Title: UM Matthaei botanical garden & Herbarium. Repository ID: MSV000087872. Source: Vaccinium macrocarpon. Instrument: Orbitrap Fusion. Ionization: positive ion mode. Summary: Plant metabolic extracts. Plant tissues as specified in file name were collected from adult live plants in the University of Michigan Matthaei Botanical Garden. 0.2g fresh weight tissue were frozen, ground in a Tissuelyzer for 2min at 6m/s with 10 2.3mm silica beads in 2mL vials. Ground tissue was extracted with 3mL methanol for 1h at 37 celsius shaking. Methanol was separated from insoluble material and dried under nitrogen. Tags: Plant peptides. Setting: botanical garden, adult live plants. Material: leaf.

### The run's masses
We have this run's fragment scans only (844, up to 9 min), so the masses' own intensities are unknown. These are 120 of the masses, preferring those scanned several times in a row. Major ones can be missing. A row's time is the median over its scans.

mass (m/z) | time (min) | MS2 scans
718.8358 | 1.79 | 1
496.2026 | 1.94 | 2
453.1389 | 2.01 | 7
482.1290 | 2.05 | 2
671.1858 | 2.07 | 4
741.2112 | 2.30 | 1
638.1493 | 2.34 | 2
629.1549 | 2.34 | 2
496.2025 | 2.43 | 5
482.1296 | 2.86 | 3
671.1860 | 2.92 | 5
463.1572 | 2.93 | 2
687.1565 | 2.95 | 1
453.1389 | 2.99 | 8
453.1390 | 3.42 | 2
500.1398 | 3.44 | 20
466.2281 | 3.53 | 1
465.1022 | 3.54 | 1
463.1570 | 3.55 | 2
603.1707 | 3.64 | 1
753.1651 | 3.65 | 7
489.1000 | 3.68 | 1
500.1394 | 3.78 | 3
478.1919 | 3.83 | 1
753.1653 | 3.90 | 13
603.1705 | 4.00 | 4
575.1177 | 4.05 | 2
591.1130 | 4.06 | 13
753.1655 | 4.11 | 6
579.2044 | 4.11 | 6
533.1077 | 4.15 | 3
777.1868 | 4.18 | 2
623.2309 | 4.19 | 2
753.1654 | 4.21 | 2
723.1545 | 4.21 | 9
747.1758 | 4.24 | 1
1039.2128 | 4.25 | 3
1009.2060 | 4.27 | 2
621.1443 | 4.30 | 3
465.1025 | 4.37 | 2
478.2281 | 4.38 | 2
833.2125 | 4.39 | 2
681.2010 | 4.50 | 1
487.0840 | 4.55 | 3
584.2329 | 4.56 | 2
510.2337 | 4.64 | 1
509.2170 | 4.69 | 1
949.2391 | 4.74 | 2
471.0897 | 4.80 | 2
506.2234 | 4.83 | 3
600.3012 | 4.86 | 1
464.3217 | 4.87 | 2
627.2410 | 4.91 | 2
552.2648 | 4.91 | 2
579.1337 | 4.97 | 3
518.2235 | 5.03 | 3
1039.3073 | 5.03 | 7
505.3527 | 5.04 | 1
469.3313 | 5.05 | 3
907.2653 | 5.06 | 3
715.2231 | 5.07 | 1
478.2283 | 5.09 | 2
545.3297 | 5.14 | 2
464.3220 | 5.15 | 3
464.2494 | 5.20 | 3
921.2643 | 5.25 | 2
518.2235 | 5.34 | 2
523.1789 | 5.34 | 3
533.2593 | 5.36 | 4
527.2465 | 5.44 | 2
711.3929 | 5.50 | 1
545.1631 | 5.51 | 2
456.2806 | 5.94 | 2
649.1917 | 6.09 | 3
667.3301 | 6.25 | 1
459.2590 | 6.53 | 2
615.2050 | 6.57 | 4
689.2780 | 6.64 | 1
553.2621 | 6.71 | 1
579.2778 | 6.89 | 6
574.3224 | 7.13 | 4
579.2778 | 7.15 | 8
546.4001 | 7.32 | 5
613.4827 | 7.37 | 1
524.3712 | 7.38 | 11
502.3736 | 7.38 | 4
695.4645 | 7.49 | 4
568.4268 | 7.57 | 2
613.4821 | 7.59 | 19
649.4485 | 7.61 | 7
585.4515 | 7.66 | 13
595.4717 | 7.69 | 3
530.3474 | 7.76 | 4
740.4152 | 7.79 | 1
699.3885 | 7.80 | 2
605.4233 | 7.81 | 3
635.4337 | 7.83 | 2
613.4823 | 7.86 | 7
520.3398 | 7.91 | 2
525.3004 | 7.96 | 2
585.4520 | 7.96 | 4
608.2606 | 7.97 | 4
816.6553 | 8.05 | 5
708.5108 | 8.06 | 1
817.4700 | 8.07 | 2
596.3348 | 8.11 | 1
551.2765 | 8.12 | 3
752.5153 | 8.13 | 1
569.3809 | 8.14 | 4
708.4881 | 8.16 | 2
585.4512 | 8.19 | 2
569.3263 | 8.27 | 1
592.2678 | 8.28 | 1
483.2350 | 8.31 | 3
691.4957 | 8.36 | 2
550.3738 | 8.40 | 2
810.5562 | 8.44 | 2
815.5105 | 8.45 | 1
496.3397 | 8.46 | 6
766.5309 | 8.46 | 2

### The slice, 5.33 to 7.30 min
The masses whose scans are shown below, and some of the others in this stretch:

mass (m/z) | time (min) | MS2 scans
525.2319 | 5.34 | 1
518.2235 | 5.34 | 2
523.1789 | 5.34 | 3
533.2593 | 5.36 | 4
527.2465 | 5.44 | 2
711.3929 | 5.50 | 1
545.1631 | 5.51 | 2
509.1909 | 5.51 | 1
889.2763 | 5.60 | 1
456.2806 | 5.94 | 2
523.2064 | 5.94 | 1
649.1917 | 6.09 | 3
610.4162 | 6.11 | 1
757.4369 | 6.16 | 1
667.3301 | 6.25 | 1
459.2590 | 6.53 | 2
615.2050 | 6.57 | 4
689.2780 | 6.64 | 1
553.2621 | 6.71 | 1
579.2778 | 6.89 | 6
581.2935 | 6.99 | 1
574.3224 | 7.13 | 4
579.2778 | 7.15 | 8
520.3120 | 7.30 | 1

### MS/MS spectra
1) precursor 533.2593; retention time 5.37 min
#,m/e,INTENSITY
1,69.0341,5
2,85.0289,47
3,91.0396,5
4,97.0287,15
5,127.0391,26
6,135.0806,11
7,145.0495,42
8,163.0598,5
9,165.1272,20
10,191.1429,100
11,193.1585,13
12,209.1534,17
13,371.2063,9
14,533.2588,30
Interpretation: Ion formula C25H41O12+; adduct and structure open. Estimated probability 0.98.
Annotated peaks:
  533.2588: C25H41O12+ precursor
  371.2063: C19H31O7+
  209.1534: C13H21O2+
  193.1585: C13H21O+
  191.1429: C13H19O+
  165.1272: C11H17O+
  163.0598: C6H11O5+
  145.0495: C6H9O4+
  135.0806: C9H11O+
  127.0391: C6H7O3+
  97.0287: C5H5O2+
  91.0396: C3H7O3+
  85.0289: C4H5O2+
  69.0341: C4H5O+

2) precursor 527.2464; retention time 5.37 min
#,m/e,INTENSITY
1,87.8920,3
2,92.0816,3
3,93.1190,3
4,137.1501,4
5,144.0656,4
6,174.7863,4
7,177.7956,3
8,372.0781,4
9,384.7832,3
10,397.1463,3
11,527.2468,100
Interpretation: Best ion formula, uncertain: C24H40NaO11+. This scan alone may not settle the call.

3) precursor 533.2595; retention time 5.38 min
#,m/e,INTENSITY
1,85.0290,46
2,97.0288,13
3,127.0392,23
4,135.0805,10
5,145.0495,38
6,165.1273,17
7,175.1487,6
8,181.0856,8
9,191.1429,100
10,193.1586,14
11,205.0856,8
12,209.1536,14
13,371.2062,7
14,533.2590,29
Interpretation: Ion formula C25H41O12+; adduct and structure open. Estimated probability 0.98.
Annotated peaks:
  533.2590: C25H41O12+ precursor
  371.2062: C19H31O7+
  209.1536: C13H21O2+
  205.0856: C12H13O3+
  193.1586: C13H21O+
  191.1429: C13H19O+
  181.0856: C10H13O3+
  175.1487: C13H19+
  165.1273: C11H17O+
  145.0495: C6H9O4+
  135.0805: C9H11O+
  127.0392: C6H7O3+
  97.0288: C5H5O2+
  85.0290: C4H5O2+

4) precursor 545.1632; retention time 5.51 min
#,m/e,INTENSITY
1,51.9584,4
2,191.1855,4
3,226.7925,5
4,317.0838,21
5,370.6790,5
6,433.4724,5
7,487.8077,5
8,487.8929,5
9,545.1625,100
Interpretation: Ion formula C25H30NaO12+; adduct and structure open. This scan alone may not settle the call.

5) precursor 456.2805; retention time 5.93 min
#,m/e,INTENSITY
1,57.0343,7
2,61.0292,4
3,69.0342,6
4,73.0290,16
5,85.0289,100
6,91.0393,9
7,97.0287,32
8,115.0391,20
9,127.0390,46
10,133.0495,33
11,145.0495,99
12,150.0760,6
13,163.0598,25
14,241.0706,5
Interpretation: [M+NH4]+ of C20H38O10; a weak lead is CCCCCCCCOC1OC(COC2OC(C)C(O)C(O)C2O)C(O)C(O)C1O or something close to it. Estimated probability 0.52. Class: Fatty Acyls.
Annotated peaks:
  241.0706: C11H13O6+
  163.0598: C6H11O5+
  150.0760: C5H12NO4+
  145.0495: C6H9O4+
  133.0495: C5H9O4+
  127.0390: C6H7O3+
  115.0391: C5H7O3+
  97.0287: C5H5O2+
  91.0393: C3H7O3+
  85.0289: C4H5O2+
  73.0290: C3H5O2+
  69.0342: C4H5O+
  61.0292: C2H5O2+
  57.0343: C3H5O+

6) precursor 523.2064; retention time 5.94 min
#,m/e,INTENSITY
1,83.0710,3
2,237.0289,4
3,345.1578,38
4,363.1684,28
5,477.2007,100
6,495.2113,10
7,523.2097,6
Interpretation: Candidate ion formulas, none certain: C28H31N2O8+, score 0.40. Losses from the precursor: CH2O2 to 477.2007.

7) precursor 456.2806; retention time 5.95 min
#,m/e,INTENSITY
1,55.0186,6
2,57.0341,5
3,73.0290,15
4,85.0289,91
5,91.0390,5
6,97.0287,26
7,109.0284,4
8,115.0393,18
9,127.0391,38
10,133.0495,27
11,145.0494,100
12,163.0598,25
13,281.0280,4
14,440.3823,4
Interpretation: [M+NH4]+ of C20H38O10; a weak lead is CCCCCCCCOC1OC(COC2OC(C)C(O)C(O)C2O)C(O)C(O)C1O or something close to it. Estimated probability 0.52. Class: Fatty Acyls.
Annotated peaks:
  163.0598: C6H11O5+
  145.0494: C6H9O4+
  133.0495: C5H9O4+
  127.0391: C6H7O3+
  115.0393: C5H7O3+
  109.0284: C6H5O2+
  97.0287: C5H5O2+
  91.0390: C3H7O3+
  85.0289: C4H5O2+
  73.0290: C3H5O2+
  57.0341: C3H5O+
  55.0186: C3H3O+

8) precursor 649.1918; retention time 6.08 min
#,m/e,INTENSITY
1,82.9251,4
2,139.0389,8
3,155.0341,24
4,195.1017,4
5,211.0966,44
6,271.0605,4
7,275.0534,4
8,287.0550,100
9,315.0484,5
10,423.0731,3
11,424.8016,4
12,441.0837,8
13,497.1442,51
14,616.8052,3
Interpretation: Candidate ion formulas, none certain: C34H33O13+, score 0.76. If right, neutral C34H32O13, [M+H]+. Under C34H33O13+: fragment formulas: 497.1442 C26H25O10+, 441.0837 C22H17O10+, 287.0550 C15H11O6+, 271.0605 C15H11O5+, 211.0966 C11H15O4+, 155.0341 C7H7O4+, 139.0389 C7H7O3+.

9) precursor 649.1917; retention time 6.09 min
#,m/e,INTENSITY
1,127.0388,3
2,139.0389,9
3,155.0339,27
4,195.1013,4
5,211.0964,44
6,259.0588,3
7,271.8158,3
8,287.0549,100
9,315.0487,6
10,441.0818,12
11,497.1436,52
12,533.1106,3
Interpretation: Candidate ion formulas, none certain: C34H33O13+, score 0.65. If right, neutral C34H32O13, [M+H]+. Under C34H33O13+: peaks explained: 497.1436 C26H25O10+, 441.0818 C22H17O10+, 315.0487 C16H11O7+, 287.0549 C15H11O6+, 211.0964 C11H15O4+, 155.0339 C7H7O4+, 139.0389 C7H7O3+.

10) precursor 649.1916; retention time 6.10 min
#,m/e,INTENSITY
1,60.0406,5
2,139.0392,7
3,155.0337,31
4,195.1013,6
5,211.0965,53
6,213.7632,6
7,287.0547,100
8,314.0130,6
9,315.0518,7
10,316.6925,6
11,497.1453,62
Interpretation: Candidate ion formulas, none certain: C34H33O13+, score 0.65; C22H37N2O20+, score 0.10. If right, neutral C34H32O13, [M+H]+. Under C34H33O13+: assigned product ions: 497.1453 C26H25O10+, 315.0518 C16H11O7+, 287.0547 C15H11O6+, 211.0965 C11H15O4+, 195.1013 C11H15O3+, 155.0337 C7H7O4+, 139.0392 C7H7O3+.

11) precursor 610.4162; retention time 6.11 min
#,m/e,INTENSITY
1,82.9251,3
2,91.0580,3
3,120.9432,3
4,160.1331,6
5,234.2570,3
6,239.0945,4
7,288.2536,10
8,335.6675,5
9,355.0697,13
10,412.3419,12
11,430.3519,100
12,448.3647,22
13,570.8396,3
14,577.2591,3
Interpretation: Best ion formula, uncertain: C30H60NO11+. Estimated probability 0.79.
Annotated peaks:
  448.3647: C24H50NO6+
  430.3519: C24H48NO5+
  412.3419: C24H46NO4+
  288.2536: C16H34NO3+
  160.1331: C8H18NO2+
Ranked candidates for C30H59NO11 [M+H]+:
  0.16 CCCCCCCCCCCCCCCCCCNC(=O)C(O)C(O)C(OC1OC(CO)C(O)C(O)C1O)C(O)CO
  0.04 CCCCCCCCCCCCCCCCCCNC(=O)C(O)C(OC1OC(CO)C(O)C(O)C1O)C(O)C(O)CO
  0.04 CCCCCCCCCCCCCCCCCCNC(=O)C(O)C(O)C(O)C(O)COC1OC(CO)C(O)C(O)C1O
  0.03 CCCCCCCCCN(CC(O)C(O)C(OC1OC(CO)C(O)C(O)C1O)C(O)CO)C(=O)CCCCCCCC
  0.73 other

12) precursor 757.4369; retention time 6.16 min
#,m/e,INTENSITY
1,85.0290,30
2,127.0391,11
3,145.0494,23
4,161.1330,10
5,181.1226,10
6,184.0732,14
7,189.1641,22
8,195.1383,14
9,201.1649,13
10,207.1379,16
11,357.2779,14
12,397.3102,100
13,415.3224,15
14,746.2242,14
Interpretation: Best ion formula, uncertain: C39H65O14+. Estimated probability 0.81.
Annotated peaks:
  415.3224: C27H43O3+
  397.3102: C27H41O2+
  357.2779: C24H37O2+
  207.1379: C13H19O2+
  201.1649: C15H21+
  195.1383: C12H19O2+
  189.1641: C14H21+
  181.1226: C11H17O2+
  161.1330: C12H17+
  145.0494: C6H9O4+
  127.0391: C6H7O3+
  85.0290: C4H5O2+

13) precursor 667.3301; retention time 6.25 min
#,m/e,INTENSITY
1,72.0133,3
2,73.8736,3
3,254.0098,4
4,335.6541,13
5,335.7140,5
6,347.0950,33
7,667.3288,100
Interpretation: Best ion formula, uncertain: C32H52NaO13+. Estimated probability 0.74.
Annotated peaks:
  667.3288: C32H52NaO13+ precursor
  347.0950: C12H20NaO10+

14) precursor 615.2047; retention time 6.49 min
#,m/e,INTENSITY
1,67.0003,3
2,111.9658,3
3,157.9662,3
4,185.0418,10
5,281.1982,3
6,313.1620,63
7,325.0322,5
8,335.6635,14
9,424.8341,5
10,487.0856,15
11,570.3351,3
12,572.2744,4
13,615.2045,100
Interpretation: Likely formula C29H36O13 ([M+Na]+, ion C29H36NaO13+). Estimated probability 0.74.
Annotated peaks:
  615.2045: C29H36NaO13+ precursor
  487.0856: C21H20NaO12+
  325.0322: C15H10NaO7+
  313.1620: C14H26NaO6+
  185.0418: C6H10NaO5+

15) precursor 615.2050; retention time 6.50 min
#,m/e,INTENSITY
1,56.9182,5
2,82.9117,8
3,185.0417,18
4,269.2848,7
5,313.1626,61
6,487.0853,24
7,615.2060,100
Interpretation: Likely formula C29H36O13 ([M+Na]+, ion C29H36NaO13+). Estimated probability 0.75.
Annotated peaks:
  615.2060: C29H36NaO13+ precursor
  487.0853: C21H20NaO12+
  313.1626: C14H26NaO6+
  185.0417: C6H10NaO5+

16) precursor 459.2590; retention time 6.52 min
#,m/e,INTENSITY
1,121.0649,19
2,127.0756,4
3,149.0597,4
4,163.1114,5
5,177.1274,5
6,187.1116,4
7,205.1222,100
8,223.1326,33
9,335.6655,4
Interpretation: Best ion formula, uncertain: C23H39O9+. Another ion of the same compound would help confirm this. Estimated probability 0.70.
Annotated peaks:
  223.1326: C13H19O3+
  205.1222: C13H17O2+
  177.1274: C12H17O+
  163.1114: C11H15O+
  121.0649: C8H9O+

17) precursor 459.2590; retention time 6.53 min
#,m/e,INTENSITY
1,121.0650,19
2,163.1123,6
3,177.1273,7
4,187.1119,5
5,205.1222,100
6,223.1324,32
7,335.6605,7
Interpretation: Best ion formula, uncertain: C23H39O9+. Another ion of the same compound would help confirm this. Estimated probability 0.78.
Annotated peaks:
  223.1324: C13H19O3+
  205.1222: C13H17O2+
  187.1119: C13H15O+
  177.1273: C12H17O+
  163.1123: C11H15O+
  121.0650: C8H9O+

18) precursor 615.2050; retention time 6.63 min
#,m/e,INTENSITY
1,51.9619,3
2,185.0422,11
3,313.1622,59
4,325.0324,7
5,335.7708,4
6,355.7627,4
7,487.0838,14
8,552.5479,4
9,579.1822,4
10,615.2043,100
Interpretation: Likely formula C29H36O13 ([M+Na]+, ion C29H36NaO13+). Estimated probability 0.76.
Annotated peaks:
  615.2043: C29H36NaO13+ precursor
  487.0838: C21H20NaO12+
  325.0324: C15H10NaO7+
  313.1622: C14H26NaO6+
  185.0422: C6H10NaO5+

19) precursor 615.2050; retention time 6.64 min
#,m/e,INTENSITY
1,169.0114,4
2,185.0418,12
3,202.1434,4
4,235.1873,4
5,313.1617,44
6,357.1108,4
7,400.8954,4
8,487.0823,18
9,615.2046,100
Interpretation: Likely formula C29H36O13 ([M+Na]+, ion C29H36NaO13+). Estimated probability 0.75.
Annotated peaks:
  615.2046: C29H36NaO13+ precursor
  357.1108: C21H18NaO4+
  313.1617: C14H26NaO6+
  185.0418: C6H10NaO5+
  169.0114: C5H6NaO5+

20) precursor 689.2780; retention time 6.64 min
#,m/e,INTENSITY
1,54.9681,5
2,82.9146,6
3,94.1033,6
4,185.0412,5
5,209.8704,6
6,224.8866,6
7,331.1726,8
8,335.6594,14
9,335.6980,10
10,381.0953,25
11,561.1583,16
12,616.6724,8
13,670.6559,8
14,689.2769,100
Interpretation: Best ion formula, uncertain: C33H46NaO14+.

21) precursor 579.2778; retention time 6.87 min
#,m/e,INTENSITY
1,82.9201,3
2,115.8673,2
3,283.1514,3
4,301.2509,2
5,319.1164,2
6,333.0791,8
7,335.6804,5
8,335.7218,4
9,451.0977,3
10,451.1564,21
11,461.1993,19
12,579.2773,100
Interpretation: Candidate ion formulas, none certain: C28H44NaO11+, score 0.46.

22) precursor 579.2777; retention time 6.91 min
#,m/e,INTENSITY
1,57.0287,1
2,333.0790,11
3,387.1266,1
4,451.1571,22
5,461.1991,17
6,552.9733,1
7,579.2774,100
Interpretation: Candidate ion formulas, none certain: C28H44NaO11+, score 0.39.

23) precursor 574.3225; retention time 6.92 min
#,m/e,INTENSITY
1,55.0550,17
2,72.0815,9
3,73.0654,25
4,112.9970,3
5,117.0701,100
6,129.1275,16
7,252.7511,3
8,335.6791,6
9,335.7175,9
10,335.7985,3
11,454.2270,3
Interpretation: Best ion formula, uncertain: C25H52NO11S+. This scan alone may not settle the call. Estimated probability 0.71.
Annotated peaks:
  129.1275: C8H17O+
  117.0701: C9H9+
  73.0654: C4H9O+
  55.0550: C4H7+

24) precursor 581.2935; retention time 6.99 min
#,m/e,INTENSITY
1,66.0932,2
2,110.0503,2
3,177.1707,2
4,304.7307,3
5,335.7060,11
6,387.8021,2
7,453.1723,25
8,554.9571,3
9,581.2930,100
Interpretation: Likely formula C28H46O11 ([M+Na]+, ion C28H46NaO11+). This scan alone may not settle the call. Estimated probability 0.91.
Annotated peaks:
  581.2930: C28H46NaO11+ precursor
  453.1723: C20H30NaO10+

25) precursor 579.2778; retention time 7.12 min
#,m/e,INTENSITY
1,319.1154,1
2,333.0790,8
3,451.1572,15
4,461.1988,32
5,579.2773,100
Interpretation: Candidate ion formulas, none certain: C28H44NaO11+, score 0.32.

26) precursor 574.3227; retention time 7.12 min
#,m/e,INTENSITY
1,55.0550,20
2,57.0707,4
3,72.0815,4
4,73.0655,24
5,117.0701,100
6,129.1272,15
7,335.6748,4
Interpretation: Likely formula C25H48O11S ([M+NH4]+, ion C25H52NO11S+). This scan alone may not settle the call. Estimated probability 0.75.
Annotated peaks:
  129.1272: C8H17O+
  117.0701: C9H9+
  73.0655: C4H9O+
  55.0550: C4H7+

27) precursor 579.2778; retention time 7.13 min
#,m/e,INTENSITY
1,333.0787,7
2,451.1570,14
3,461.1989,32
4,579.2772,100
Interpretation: Comes out with scan 26, and together they fit one molecule, C25H48O11S, as [M+NH4]+ there and [M+Na]+ here. Without that clue: Candidate ion formulas, none certain: C28H44NaO11+, score 0.38.

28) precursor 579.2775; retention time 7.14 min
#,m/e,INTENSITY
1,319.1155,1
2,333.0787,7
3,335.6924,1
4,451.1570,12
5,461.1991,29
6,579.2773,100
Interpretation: Appears at about the same time as scan 26, and the two masses fit one molecule, C25H48O11S, as [M+NH4]+ there and [M+Na]+ here. Without that clue: Candidate ion formulas, none certain: C28H44NaO11+, score 0.48.

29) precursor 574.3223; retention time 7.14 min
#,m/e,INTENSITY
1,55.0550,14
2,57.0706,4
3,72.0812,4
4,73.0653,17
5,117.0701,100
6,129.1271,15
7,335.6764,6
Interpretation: Best ion formula, uncertain: C25H52NO11S+. This scan alone may not settle the call. Estimated probability 0.73.
Annotated peaks:
  129.1271: C8H17O+
  117.0701: C9H9+
  73.0653: C4H9O+
  55.0550: C4H7+

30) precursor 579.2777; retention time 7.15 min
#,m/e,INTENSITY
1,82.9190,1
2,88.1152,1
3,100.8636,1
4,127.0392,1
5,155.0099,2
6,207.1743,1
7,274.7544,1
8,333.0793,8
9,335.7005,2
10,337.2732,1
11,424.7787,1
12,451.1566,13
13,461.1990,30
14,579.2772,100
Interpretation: Comes out with scan 26, and together they fit one molecule, C25H48O11S, as [M+NH4]+ there and [M+Na]+ here. From this scan alone: Candidate ion formulas, none certain: C28H44NaO11+, score 0.49.

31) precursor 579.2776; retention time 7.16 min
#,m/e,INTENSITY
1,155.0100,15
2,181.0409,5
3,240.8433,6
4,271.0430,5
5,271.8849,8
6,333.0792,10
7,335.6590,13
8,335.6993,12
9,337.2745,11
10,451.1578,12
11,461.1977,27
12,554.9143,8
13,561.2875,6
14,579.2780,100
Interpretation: Elutes with scan 26, and the two masses fit one molecule, C25H48O11S, as [M+NH4]+ there and [M+Na]+ here. That would make the ion C25H48NaO11S+.

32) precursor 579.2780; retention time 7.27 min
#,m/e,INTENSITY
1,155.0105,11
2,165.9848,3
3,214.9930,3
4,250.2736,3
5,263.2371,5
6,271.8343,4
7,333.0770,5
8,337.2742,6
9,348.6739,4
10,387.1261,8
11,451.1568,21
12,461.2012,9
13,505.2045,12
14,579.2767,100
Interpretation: Appears at about the same time as scan 26, and the two masses fit one molecule, C25H48O11S, as [M+NH4]+ there and [M+Na]+ here. Without that clue: Best ion formula, uncertain: C28H44NaO11+. Estimated probability 0.60.
Annotated peaks:
  579.2767: C28H44NaO11+ precursor
  505.2045: C24H34NaO10+ (loss of C4H10O)
  451.1568: C20H28NaO10+
  387.1261: C15H24NaO10+
  337.2742: C21H37O3+
  263.2371: C18H31O+

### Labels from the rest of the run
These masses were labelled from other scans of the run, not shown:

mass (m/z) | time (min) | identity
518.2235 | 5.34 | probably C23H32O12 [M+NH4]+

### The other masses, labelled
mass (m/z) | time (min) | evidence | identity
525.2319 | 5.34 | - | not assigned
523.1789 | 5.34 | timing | probably [M+Na]+ of the molecule that gives 518.2235 (C23H32O12)
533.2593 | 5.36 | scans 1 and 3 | C25H41O12+
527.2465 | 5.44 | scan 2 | tentatively C24H40NaO11+
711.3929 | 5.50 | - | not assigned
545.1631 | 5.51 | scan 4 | probably C25H30NaO12+
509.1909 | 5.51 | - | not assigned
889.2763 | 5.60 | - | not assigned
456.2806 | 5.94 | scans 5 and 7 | tentatively CCCCCCCCOC1OC(COC2OC(C)C(O)C(O)C2O)C(O)C(O)C1O or an isomer, C20H38O10 [M+NH4]+
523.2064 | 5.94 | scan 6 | not assigned
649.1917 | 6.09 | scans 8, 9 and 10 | not assigned
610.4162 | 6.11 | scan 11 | tentatively C30H60NO11+
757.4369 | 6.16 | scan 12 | tentatively C39H65O14+
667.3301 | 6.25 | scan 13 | tentatively C32H52NaO13+
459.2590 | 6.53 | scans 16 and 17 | tentatively C23H39O9+
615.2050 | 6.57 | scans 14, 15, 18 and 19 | probably C29H36O13 [M+Na]+
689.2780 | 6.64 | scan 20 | tentatively C33H46NaO14+
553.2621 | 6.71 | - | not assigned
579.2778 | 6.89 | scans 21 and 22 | not assigned
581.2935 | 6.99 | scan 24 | probably C28H46O11 [M+Na]+
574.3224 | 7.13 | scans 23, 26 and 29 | probably C25H48O11S [M+NH4]+
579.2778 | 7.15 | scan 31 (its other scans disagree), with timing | probably [M+Na]+ of the molecule that gives 574.3224 (C25H48O11S)
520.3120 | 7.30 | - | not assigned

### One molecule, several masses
- At 5.34 min, 2 masses probably come from one molecule, C23H32O12: 518.2235 [M+NH4]+ and 523.1789 [M+Na]+.
- At 7.13 min, 2 masses probably come from one molecule, C25H48O11S: 574.3224 [M+NH4]+ and 579.2778 [M+Na]+.